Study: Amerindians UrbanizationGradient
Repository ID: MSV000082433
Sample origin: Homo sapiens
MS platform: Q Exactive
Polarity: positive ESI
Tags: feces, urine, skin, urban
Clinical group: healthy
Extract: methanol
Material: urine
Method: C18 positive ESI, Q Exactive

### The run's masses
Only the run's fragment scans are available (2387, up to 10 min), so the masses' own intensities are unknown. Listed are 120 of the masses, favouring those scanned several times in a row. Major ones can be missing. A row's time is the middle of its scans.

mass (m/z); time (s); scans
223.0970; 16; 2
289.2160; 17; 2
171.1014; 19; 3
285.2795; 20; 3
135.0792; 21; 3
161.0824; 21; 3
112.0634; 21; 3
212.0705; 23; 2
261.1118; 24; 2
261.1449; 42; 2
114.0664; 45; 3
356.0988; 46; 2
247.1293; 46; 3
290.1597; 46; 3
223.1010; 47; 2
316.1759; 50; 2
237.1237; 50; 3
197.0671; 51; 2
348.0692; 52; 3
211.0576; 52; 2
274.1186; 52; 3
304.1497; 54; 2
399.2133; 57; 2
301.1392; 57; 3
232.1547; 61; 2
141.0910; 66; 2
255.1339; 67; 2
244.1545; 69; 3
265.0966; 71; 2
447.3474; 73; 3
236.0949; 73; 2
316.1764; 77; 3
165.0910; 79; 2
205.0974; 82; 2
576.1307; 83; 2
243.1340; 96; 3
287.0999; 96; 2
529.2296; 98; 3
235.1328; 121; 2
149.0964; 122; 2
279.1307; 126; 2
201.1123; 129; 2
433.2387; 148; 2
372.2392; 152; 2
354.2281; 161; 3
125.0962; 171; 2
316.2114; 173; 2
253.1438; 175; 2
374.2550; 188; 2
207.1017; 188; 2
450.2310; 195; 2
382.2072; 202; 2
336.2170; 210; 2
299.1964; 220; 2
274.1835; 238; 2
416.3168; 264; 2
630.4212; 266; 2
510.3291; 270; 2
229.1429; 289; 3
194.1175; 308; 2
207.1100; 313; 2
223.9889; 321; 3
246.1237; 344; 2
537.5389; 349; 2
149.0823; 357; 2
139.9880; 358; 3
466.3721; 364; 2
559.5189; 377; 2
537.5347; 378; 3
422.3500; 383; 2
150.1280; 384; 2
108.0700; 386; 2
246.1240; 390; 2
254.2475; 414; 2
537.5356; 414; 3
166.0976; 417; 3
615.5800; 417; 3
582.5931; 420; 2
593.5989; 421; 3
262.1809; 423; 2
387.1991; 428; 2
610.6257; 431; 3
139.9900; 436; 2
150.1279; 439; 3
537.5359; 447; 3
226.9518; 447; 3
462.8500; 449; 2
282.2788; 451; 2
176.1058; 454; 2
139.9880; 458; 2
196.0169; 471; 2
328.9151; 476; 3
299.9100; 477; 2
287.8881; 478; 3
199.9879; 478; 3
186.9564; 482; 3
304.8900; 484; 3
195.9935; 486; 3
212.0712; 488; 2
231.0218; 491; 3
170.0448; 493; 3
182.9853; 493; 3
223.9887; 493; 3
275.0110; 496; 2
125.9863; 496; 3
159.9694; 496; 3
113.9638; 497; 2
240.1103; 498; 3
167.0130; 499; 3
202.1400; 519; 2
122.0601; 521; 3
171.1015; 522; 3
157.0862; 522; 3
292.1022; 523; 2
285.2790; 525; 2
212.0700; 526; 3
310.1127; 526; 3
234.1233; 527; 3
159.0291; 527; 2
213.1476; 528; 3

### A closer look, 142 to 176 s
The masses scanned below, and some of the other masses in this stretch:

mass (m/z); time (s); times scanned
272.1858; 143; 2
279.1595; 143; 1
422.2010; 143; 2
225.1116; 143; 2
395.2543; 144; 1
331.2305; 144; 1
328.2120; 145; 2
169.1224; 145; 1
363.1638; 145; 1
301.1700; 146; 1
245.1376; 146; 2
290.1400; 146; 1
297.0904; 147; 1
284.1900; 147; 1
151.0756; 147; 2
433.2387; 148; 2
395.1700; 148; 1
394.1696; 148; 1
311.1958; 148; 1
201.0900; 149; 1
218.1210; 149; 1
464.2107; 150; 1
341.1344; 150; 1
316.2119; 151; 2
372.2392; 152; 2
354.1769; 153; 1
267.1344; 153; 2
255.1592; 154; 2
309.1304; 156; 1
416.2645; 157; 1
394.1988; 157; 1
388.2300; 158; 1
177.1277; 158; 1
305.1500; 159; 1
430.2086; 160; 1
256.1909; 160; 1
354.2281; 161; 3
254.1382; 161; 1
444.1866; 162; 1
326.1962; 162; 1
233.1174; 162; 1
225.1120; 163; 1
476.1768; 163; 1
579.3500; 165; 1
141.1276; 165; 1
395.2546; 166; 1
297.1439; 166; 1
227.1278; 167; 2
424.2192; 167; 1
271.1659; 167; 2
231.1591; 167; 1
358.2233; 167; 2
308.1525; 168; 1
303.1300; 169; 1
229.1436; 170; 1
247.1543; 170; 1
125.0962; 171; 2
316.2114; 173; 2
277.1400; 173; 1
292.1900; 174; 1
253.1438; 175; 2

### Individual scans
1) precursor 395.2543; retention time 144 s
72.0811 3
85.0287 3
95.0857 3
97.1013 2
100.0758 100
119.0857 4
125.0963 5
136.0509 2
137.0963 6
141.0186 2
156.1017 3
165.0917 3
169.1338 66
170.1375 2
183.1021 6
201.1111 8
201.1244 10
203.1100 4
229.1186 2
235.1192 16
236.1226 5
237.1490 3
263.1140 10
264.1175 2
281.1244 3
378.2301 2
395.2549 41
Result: By mass alone: 137.0963 C9H13O+, 125.0963 C8H13O+, 100.0758 C5H10NO+.

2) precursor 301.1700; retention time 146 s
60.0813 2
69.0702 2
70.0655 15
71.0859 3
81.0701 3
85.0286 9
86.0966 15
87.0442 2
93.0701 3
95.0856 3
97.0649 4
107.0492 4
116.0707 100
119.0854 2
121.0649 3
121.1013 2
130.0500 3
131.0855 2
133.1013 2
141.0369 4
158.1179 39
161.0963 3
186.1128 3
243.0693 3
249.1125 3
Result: By mass alone: 158.1179 C8H16NO2+, 116.0707 C5H10NO2+, 86.0966 C5H12N+, 85.0286 C4H5O2+, 70.0655 C4H8N+.

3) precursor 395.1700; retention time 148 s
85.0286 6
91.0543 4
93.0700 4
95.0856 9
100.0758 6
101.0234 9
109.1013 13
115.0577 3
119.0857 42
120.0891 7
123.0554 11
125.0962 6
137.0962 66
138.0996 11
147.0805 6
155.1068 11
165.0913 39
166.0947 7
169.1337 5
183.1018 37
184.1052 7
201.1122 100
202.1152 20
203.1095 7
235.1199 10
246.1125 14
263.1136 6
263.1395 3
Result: By mass alone: 119.0857 C9H11+, 109.1013 C8H13+, 101.0234 C4H5O3+, 95.0856 C7H11+, 85.0286 C4H5O2+.

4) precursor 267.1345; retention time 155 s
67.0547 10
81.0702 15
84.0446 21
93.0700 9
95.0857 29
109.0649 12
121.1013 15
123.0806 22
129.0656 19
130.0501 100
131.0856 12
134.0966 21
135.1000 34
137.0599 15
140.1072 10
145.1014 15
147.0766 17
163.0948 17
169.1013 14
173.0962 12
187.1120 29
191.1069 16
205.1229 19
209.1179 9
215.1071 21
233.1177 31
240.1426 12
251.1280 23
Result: Ion formula probably C13H19N2O4+. A better scan would help confirm this.
Possible structures for C13H18N2O4 [M+H]+ (probability): CC(=O)NC(CCCCn1cccc1C=O)C(=O)O (in silico) (11%); something else (89%)
Peak assignments: 209.1179 C12H17O3+; 191.1069 C12H15O2+; 173.0962 C12H13O+; 147.0766 C5H11N2O3+; 145.1014 C11H13+; 140.1072 C8H14NO+; 137.0599 C8H9O2+; 134.0966 C9H12N+; 131.0856 C10H11+; 130.0501 C5H8NO3+; 129.0656 C5H9N2O2+; 123.0806 C8H11O+; 121.1013 C9H13+; 109.0649 C7H9O+; 95.0857 C7H11+; 93.0700 C7H9+; 84.0446 C4H6NO+; 81.0702 C6H9+; 67.0547 C5H7+

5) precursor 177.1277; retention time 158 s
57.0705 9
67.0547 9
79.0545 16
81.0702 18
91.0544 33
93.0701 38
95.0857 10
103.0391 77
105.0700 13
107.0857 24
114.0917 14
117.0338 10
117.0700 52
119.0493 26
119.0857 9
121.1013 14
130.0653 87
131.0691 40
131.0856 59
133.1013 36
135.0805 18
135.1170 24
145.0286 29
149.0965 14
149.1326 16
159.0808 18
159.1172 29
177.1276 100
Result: The ion is C12H17O+.
Peak assignments: 177.1276 C12H17O+ precursor; 159.1172 C12H15+; 149.1326 C11H17+; 149.0965 C10H13O+; 135.1170 C10H15+; 135.0805 C9H11O+; 133.1013 C10H13+; 131.0856 C10H11+; 121.1013 C9H13+; 119.0857 C9H11+; 119.0493 C8H7O+; 117.0700 C9H9+; 107.0857 C8H11+; 105.0700 C8H9+; 95.0857 C7H11+; 93.0701 C7H9+; 91.0544 C7H7+; 81.0702 C6H9+; 79.0545 C6H7+; 67.0547 C5H7+; 57.0705 C4H9+

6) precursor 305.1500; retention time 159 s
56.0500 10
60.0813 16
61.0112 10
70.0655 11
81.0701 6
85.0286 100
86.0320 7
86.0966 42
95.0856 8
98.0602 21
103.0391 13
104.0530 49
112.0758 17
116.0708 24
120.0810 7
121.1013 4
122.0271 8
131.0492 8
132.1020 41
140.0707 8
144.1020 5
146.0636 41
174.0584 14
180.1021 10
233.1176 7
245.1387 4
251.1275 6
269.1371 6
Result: C16H21N2O4+; most likely C16H20N2O4 as [M+H]+. No structure assigned. A better scan would help confirm this.
Peak assignments: 251.1275 C14H19O4+; 233.1176 C14H17O3+; 180.1021 C10H14NO2+; 144.1020 C7H14NO2+; 140.0707 C7H10NO2+; 132.1020 C6H14NO2+; 131.0492 C9H7O+; 121.1013 C9H13+; 120.0810 C8H10N+; 116.0708 C5H10NO2+; 112.0758 C6H10NO+; 103.0391 C4H7O3+; 98.0602 C5H8NO+; 95.0856 C7H11+; 86.0966 C5H12N+; 85.0286 C4H5O2+; 81.0701 C6H9+; 70.0655 C4H8N+; 60.0813 C3H10N+; 56.0500 C3H6N+

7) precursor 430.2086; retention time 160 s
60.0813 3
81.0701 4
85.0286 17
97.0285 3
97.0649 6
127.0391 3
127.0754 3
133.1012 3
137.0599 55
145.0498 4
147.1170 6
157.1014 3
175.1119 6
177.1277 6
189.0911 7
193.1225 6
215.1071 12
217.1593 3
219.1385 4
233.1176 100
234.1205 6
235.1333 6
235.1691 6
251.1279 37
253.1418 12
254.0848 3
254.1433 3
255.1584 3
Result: C20H32NO9+; most likely C20H28O9 as [M+NH4]+. No structure assigned.
Peak assignments: 251.1279 C14H19O4+; 235.1691 C15H23O2+; 235.1333 C14H19O3+; 233.1176 C14H17O3+; 215.1071 C14H15O2+; 193.1225 C12H17O2+; 189.0911 C12H13O2+; 177.1277 C12H17O+; 175.1119 C12H15O+; 147.1170 C11H15+; 145.0498 C6H9O4+; 137.0599 C8H9O2+; 97.0649 C6H9O+; 85.0286 C4H5O2+; 81.0701 C6H9+

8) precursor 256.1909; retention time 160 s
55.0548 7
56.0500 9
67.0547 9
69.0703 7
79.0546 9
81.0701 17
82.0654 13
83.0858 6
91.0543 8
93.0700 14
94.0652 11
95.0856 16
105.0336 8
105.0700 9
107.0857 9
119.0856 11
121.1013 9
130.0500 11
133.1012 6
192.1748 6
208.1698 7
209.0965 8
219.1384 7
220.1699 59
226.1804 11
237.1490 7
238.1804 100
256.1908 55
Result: The ion is C14H26NO3+.
Peak assignments: 256.1908 C14H26NO3+ precursor; 238.1804 C14H24NO2+; 226.1804 C13H24NO2+; 220.1699 C14H22NO+; 208.1698 C13H22NO+; 192.1748 C13H22N+; 133.1012 C10H13+; 130.0500 C5H8NO3+; 121.1013 C9H13+; 119.0856 C9H11+; 107.0857 C8H11+; 105.0700 C8H9+; 105.0336 C7H5O+; 95.0856 C7H11+; 94.0652 C6H8N+; 93.0700 C7H9+; 91.0543 C7H7+; 83.0858 C6H11+; 82.0654 C5H8N+; 81.0701 C6H9+; 79.0546 C6H7+; 69.0703 C5H9+; 67.0547 C5H7+; 56.0500 C3H6N+; 55.0548 C4H7+

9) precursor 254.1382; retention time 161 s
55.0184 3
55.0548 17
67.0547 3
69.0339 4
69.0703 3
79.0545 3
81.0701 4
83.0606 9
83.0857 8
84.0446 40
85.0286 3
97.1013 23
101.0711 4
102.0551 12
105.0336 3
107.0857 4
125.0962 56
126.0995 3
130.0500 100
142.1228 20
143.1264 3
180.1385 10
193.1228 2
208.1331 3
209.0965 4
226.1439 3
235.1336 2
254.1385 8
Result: The ion is C13H20NO4+. Likely class: Carboxylic acids and derivatives.
Peak assignments: 254.1385 C13H20NO4+ precursor; 180.1385 C11H18NO+; 142.1228 C8H16NO+; 130.0500 C5H8NO3+; 125.0962 C8H13O+; 102.0551 C4H8NO2+; 97.1013 C7H13+; 84.0446 C4H6NO+; 83.0857 C6H11+; 69.0339 C4H5O+; 55.0548 C4H7+

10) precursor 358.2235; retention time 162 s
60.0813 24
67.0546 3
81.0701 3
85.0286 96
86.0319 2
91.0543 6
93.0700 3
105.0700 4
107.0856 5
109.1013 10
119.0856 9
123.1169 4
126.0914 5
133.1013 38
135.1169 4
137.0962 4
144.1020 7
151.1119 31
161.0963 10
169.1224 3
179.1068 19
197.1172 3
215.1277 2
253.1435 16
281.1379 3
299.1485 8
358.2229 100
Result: [M+H]+ of CAR 11:2;O2, C18H31NO6 (rule-based lipid annotation).
Peak assignments: 358.2229 C18H32NO6+ precursor; 299.1485 C15H23O6+; 253.1435 C14H21O4+; 179.1068 C11H15O2+; 161.0963 C11H13O+; 151.1119 C10H15O+; 144.1020 C7H14NO2+; 133.1013 C10H13+; 126.0914 C7H12NO+; 123.1169 C9H15+; 119.0856 C9H11+; 109.1013 C8H13+; 107.0856 C8H11+; 91.0543 C7H7+; 85.0286 C4H5O2+; 60.0813 C3H10N+

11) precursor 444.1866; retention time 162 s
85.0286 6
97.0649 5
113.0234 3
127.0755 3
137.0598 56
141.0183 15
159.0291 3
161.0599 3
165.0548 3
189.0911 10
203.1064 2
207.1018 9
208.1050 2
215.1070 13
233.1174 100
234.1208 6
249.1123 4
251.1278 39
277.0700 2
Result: C20H30NO10+; most likely C20H26O10 as [M+NH4]+. No structure assigned. Likely class: Organooxygen compounds.
Possible structures for C20H26O10 [M+NH4]+ (probability): delta-CEHC glucuronide, Cc1cc(OC2OC(C(=O)O)C(O)C(O)C2O)cc2c1OC(C)(CCC(=O)O)CC2 (14%); something else (86%)
Peak assignments: 251.1278 C14H19O4+; 249.1123 C14H17O4+; 233.1174 C14H17O3+; 215.1070 C14H15O2+; 207.1018 C12H15O3+; 189.0911 C12H13O2+; 141.0183 C6H5O4+; 137.0598 C8H9O2+; 97.0649 C6H9O+; 85.0286 C4H5O2+

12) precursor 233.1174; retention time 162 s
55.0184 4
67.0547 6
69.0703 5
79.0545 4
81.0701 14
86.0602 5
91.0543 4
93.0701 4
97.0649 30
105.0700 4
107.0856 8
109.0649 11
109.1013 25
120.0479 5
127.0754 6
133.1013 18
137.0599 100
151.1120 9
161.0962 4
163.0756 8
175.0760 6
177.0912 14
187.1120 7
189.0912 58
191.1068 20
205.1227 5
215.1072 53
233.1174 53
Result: The ion is C14H17O3+.
Peak assignments: 233.1174 C14H17O3+ precursor; 215.1072 C14H15O2+; 205.1227 C13H17O2+; 191.1068 C12H15O2+; 189.0912 C12H13O2+; 187.1120 C13H15O+; 177.0912 C11H13O2+; 175.0760 C11H11O2+; 163.0756 C10H11O2+; 151.1120 C10H15O+; 137.0599 C8H9O2+; 133.1013 C10H13+; 127.0754 C7H11O2+; 109.1013 C8H13+; 109.0649 C7H9O+; 107.0856 C8H11+; 105.0700 C8H9+; 97.0649 C6H9O+; 81.0701 C6H9+; 69.0703 C5H9+; 67.0547 C5H7+

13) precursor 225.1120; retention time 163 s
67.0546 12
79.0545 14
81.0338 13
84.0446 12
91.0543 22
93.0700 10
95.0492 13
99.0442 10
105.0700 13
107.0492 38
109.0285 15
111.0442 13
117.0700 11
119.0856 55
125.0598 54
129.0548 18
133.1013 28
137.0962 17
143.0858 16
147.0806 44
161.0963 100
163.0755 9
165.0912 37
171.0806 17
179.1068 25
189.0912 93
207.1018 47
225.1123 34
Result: The ion is C12H17O4+.
Peak assignments: 225.1123 C12H17O4+ precursor; 207.1018 C12H15O3+; 189.0912 C12H13O2+; 179.1068 C11H15O2+; 171.0806 C12H11O+; 165.0912 C10H13O2+; 163.0755 C10H11O2+; 161.0963 C11H13O+; 147.0806 C10H11O+; 143.0858 C11H11+; 137.0962 C9H13O+; 133.1013 C10H13+; 129.0548 C6H9O3+; 125.0598 C7H9O2+; 119.0856 C9H11+; 117.0700 C9H9+; 111.0442 C6H7O2+; 109.0285 C6H5O2+; 107.0492 C7H7O+; 105.0700 C8H9+; 99.0442 C5H7O2+; 95.0492 C6H7O+; 93.0700 C7H9+; 91.0543 C7H7+; 81.0338 C5H5O+; 79.0545 C6H7+; 67.0546 C5H7+

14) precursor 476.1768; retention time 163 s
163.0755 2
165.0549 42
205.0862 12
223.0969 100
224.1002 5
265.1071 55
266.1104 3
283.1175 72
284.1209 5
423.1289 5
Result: C20H30NO12+; most likely C20H26O12 as [M+NH4]+. No structure assigned.
Peak assignments: 423.1289 C20H23O10+; 283.1175 C14H19O6+; 265.1071 C14H17O5+; 223.0969 C12H15O4+; 205.0862 C12H13O3+; 165.0549 C9H9O3+

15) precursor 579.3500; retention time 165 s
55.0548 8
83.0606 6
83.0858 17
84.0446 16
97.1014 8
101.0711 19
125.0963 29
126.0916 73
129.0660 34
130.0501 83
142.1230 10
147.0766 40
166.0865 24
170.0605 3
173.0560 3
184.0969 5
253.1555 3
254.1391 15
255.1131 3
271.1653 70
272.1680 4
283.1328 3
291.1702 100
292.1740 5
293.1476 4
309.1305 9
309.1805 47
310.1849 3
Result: By mass alone: 147.0766 C5H11N2O3+, 142.1230 C8H16NO+, 130.0501 C5H8NO3+, 129.0660 C5H9N2O2+, 126.0916 C7H12NO+, 125.0963 C8H13O+, 101.0711 C4H9N2O+, 97.1014 C7H13+, 84.0446 C4H6NO+, 83.0858 C6H11+, 83.0606 C4H7N2+, 55.0548 C4H7+. Formula candidates: C28H47N6O7+ 0.12.

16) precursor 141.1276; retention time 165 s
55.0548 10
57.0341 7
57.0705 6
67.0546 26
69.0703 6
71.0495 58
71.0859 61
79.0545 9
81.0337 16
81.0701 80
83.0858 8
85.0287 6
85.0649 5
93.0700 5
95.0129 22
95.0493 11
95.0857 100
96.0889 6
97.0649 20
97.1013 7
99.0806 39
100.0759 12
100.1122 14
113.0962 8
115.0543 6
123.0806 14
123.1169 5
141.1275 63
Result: The ion is C9H17O+.
Peak assignments: 141.1275 C9H17O+ precursor; 123.1169 C9H15+; 113.0962 C7H13O+; 99.0806 C6H11O+; 97.1013 C7H13+; 97.0649 C6H9O+; 95.0857 C7H11+; 93.0700 C7H9+; 85.0649 C5H9O+; 83.0858 C6H11+; 81.0701 C6H9+; 79.0545 C6H7+; 71.0859 C5H11+; 71.0495 C4H7O+; 69.0703 C5H9+; 67.0546 C5H7+; 57.0705 C4H9+; 57.0341 C3H5O+; 55.0548 C4H7+

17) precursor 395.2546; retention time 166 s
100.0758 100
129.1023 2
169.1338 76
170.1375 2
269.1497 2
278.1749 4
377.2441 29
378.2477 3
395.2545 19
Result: Ion formula probably C21H35N2O5+.
Peak assignments: 395.2545 C21H35N2O5+ precursor; 377.2441 C21H33N2O4+; 278.1749 C16H24NO3+; 169.1338 C9H17N2O+; 100.0758 C5H10NO+

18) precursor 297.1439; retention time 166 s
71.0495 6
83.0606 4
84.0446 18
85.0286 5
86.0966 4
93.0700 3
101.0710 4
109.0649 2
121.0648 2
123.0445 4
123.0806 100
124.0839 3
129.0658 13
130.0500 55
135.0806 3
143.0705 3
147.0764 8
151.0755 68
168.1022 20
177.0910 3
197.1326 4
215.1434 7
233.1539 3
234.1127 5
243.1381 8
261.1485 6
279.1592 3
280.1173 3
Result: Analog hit: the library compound | CC=CC=CC(=O)NC(CCC(N)=O)C(=O)O | [M+H]+ | delta +56.0262 | +C3H4O. Ion C14H21N2O5+, neutral C14H20N2O5. The formula is firmer than the structure.
Peak assignments: 280.1173 C14H18NO5+; 177.0910 C11H13O2+; 168.1022 C9H14NO2+; 151.0755 C9H11O2+; 147.0764 C5H11N2O3+; 135.0806 C9H11O+; 130.0500 C5H8NO3+; 129.0658 C5H9N2O2+; 123.0806 C8H11O+; 123.0445 C7H7O2+; 121.0648 C8H9O+; 109.0649 C7H9O+; 101.0710 C4H9N2O+; 85.0286 C4H5O2+; 84.0446 C4H6NO+; 83.0606 C4H7N2+; 71.0495 C4H7O+

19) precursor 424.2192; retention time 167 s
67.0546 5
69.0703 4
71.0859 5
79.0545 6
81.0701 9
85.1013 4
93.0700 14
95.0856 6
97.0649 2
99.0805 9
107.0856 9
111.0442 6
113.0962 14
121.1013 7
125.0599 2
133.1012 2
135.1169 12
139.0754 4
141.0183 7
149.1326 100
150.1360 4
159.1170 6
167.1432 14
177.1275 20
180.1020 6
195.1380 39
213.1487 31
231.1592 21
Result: C18H34NO10+; most likely C18H30O10 as [M+NH4]+. No structure assigned.
Peak assignments: 231.1592 C12H23O4+; 213.1487 C12H21O3+; 195.1380 C12H19O2+; 180.1020 C10H14NO2+; 177.1275 C12H17O+; 167.1432 C11H19O+; 159.1170 C12H15+; 149.1326 C11H17+; 141.0183 C6H5O4+; 135.1169 C10H15+; 121.1013 C9H13+; 113.0962 C7H13O+; 111.0442 C6H7O2+; 107.0856 C8H11+; 99.0805 C6H11O+; 95.0856 C7H11+; 93.0700 C7H9+; 81.0701 C6H9+; 79.0545 C6H7+; 71.0859 C5H11+; 69.0703 C5H9+; 67.0546 C5H7+

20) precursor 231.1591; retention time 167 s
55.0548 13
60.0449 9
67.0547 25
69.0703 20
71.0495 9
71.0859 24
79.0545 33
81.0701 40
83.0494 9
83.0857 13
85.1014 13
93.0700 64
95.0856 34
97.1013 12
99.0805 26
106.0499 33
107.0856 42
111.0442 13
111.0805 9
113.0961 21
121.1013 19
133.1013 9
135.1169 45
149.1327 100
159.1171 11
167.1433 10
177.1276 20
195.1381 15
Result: The ion is C12H23O4+. Likely class: Fatty Acyls.
Peak assignments: 195.1381 C12H19O2+; 177.1276 C12H17O+; 167.1433 C11H19O+; 159.1171 C12H15+; 149.1327 C11H17+; 135.1169 C10H15+; 133.1013 C10H13+; 121.1013 C9H13+; 113.0961 C7H13O+; 111.0805 C7H11O+; 111.0442 C6H7O2+; 107.0856 C8H11+; 99.0805 C6H11O+; 97.1013 C7H13+; 95.0856 C7H11+; 93.0700 C7H9+; 85.1014 C6H13+; 83.0857 C6H11+; 83.0494 C5H7O+; 81.0701 C6H9+; 79.0545 C6H7+; 71.0859 C5H11+; 71.0495 C4H7O+; 69.0703 C5H9+; 67.0547 C5H7+; 55.0548 C4H7+

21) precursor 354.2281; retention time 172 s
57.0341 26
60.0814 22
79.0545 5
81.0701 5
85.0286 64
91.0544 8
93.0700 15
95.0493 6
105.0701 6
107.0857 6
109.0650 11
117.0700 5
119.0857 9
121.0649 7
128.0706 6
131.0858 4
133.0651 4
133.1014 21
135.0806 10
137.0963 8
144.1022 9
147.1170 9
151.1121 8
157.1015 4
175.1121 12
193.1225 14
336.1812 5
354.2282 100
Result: acylcarnitine; CAR 12:3;O; C19H31NO5; [M+H]+. Only the carbons, unsaturation and extra oxygens of the chain are known.
Peak assignments: 354.2282 C19H32NO5+ precursor; 193.1225 C12H17O2+; 175.1121 C12H15O+; 157.1015 C12H13+; 151.1121 C10H15O+; 147.1170 C11H15+; 144.1022 C7H14NO2+; 137.0963 C9H13O+; 135.0806 C9H11O+; 133.1014 C10H13+; 133.0651 C9H9O+; 131.0858 C10H11+; 128.0706 C6H10NO2+; 121.0649 C8H9O+; 119.0857 C9H11+; 117.0700 C9H9+; 109.0650 C7H9O+; 107.0857 C8H11+; 105.0701 C8H9+; 95.0493 C6H7O+; 93.0700 C7H9+; 91.0544 C7H7+; 85.0286 C4H5O2+; 81.0701 C6H9+; 79.0545 C6H7+; 60.0814 C3H10N+; 57.0341 C3H5O+

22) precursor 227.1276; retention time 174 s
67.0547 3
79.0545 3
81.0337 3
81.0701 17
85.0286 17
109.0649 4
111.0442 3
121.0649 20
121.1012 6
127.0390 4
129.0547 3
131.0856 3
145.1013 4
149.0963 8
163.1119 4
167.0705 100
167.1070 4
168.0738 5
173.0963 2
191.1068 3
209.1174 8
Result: The ion is C12H19O4+.
Peak assignments: 209.1174 C12H17O3+; 167.0705 C9H11O3+; 163.1119 C11H15O+; 149.0963 C10H13O+; 121.1012 C9H13+; 121.0649 C8H9O+; 85.0286 C4H5O2+; 81.0701 C6H9+

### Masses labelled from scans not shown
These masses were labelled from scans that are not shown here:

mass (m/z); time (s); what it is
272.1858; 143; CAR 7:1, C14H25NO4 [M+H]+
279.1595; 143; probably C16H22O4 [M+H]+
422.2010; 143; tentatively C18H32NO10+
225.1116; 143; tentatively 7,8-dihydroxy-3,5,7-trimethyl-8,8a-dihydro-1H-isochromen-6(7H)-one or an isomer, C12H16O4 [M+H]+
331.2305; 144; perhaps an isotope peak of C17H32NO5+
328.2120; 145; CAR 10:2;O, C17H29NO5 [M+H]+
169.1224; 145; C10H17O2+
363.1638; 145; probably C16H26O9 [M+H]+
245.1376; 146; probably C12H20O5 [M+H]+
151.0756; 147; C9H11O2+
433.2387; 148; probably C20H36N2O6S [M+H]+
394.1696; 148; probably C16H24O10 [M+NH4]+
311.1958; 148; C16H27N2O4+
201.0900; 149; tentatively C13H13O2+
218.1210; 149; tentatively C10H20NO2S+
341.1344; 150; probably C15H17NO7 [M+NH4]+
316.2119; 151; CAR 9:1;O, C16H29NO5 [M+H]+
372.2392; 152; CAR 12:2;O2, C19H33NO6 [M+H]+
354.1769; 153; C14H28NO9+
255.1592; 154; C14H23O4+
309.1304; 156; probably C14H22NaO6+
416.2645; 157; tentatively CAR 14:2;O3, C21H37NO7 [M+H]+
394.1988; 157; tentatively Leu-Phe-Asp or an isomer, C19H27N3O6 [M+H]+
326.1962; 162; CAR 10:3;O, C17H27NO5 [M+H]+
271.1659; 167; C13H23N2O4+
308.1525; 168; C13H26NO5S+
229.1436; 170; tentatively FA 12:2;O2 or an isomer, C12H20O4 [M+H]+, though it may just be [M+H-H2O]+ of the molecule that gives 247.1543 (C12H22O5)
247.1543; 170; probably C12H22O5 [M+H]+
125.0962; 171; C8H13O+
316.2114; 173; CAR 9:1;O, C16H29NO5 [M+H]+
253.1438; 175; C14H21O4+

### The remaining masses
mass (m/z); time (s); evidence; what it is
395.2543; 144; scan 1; unlabelled
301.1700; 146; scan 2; unlabelled
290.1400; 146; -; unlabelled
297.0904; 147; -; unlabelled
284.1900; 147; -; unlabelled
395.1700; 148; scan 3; unlabelled
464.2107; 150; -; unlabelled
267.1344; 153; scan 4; tentatively C13H19N2O4+
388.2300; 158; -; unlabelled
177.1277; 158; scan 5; C12H17O+
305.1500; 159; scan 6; probably C16H20N2O4 [M+H]+
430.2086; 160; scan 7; probably C20H28O9 [M+NH4]+
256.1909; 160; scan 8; C14H26NO3+
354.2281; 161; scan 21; CAR 12:3;O, C19H31NO5 [M+H]+
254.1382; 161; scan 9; C13H20NO4+
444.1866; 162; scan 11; probably C20H26O10 [M+NH4]+
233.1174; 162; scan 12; C14H17O3+
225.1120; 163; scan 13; C12H17O4+
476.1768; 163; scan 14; probably C20H26O12 [M+NH4]+
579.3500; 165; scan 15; unlabelled
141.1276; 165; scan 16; C9H17O+
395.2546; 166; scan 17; tentatively C21H35N2O5+
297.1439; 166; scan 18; probably C14H20N2O5 [M+H]+
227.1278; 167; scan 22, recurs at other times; C12H19O4+ (perhaps background, or a peak's tail)
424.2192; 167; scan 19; probably C18H30O10 [M+NH4]+
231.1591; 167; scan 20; C12H23O4+
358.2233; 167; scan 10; CAR 11:2;O2, C18H31NO6 [M+H]+
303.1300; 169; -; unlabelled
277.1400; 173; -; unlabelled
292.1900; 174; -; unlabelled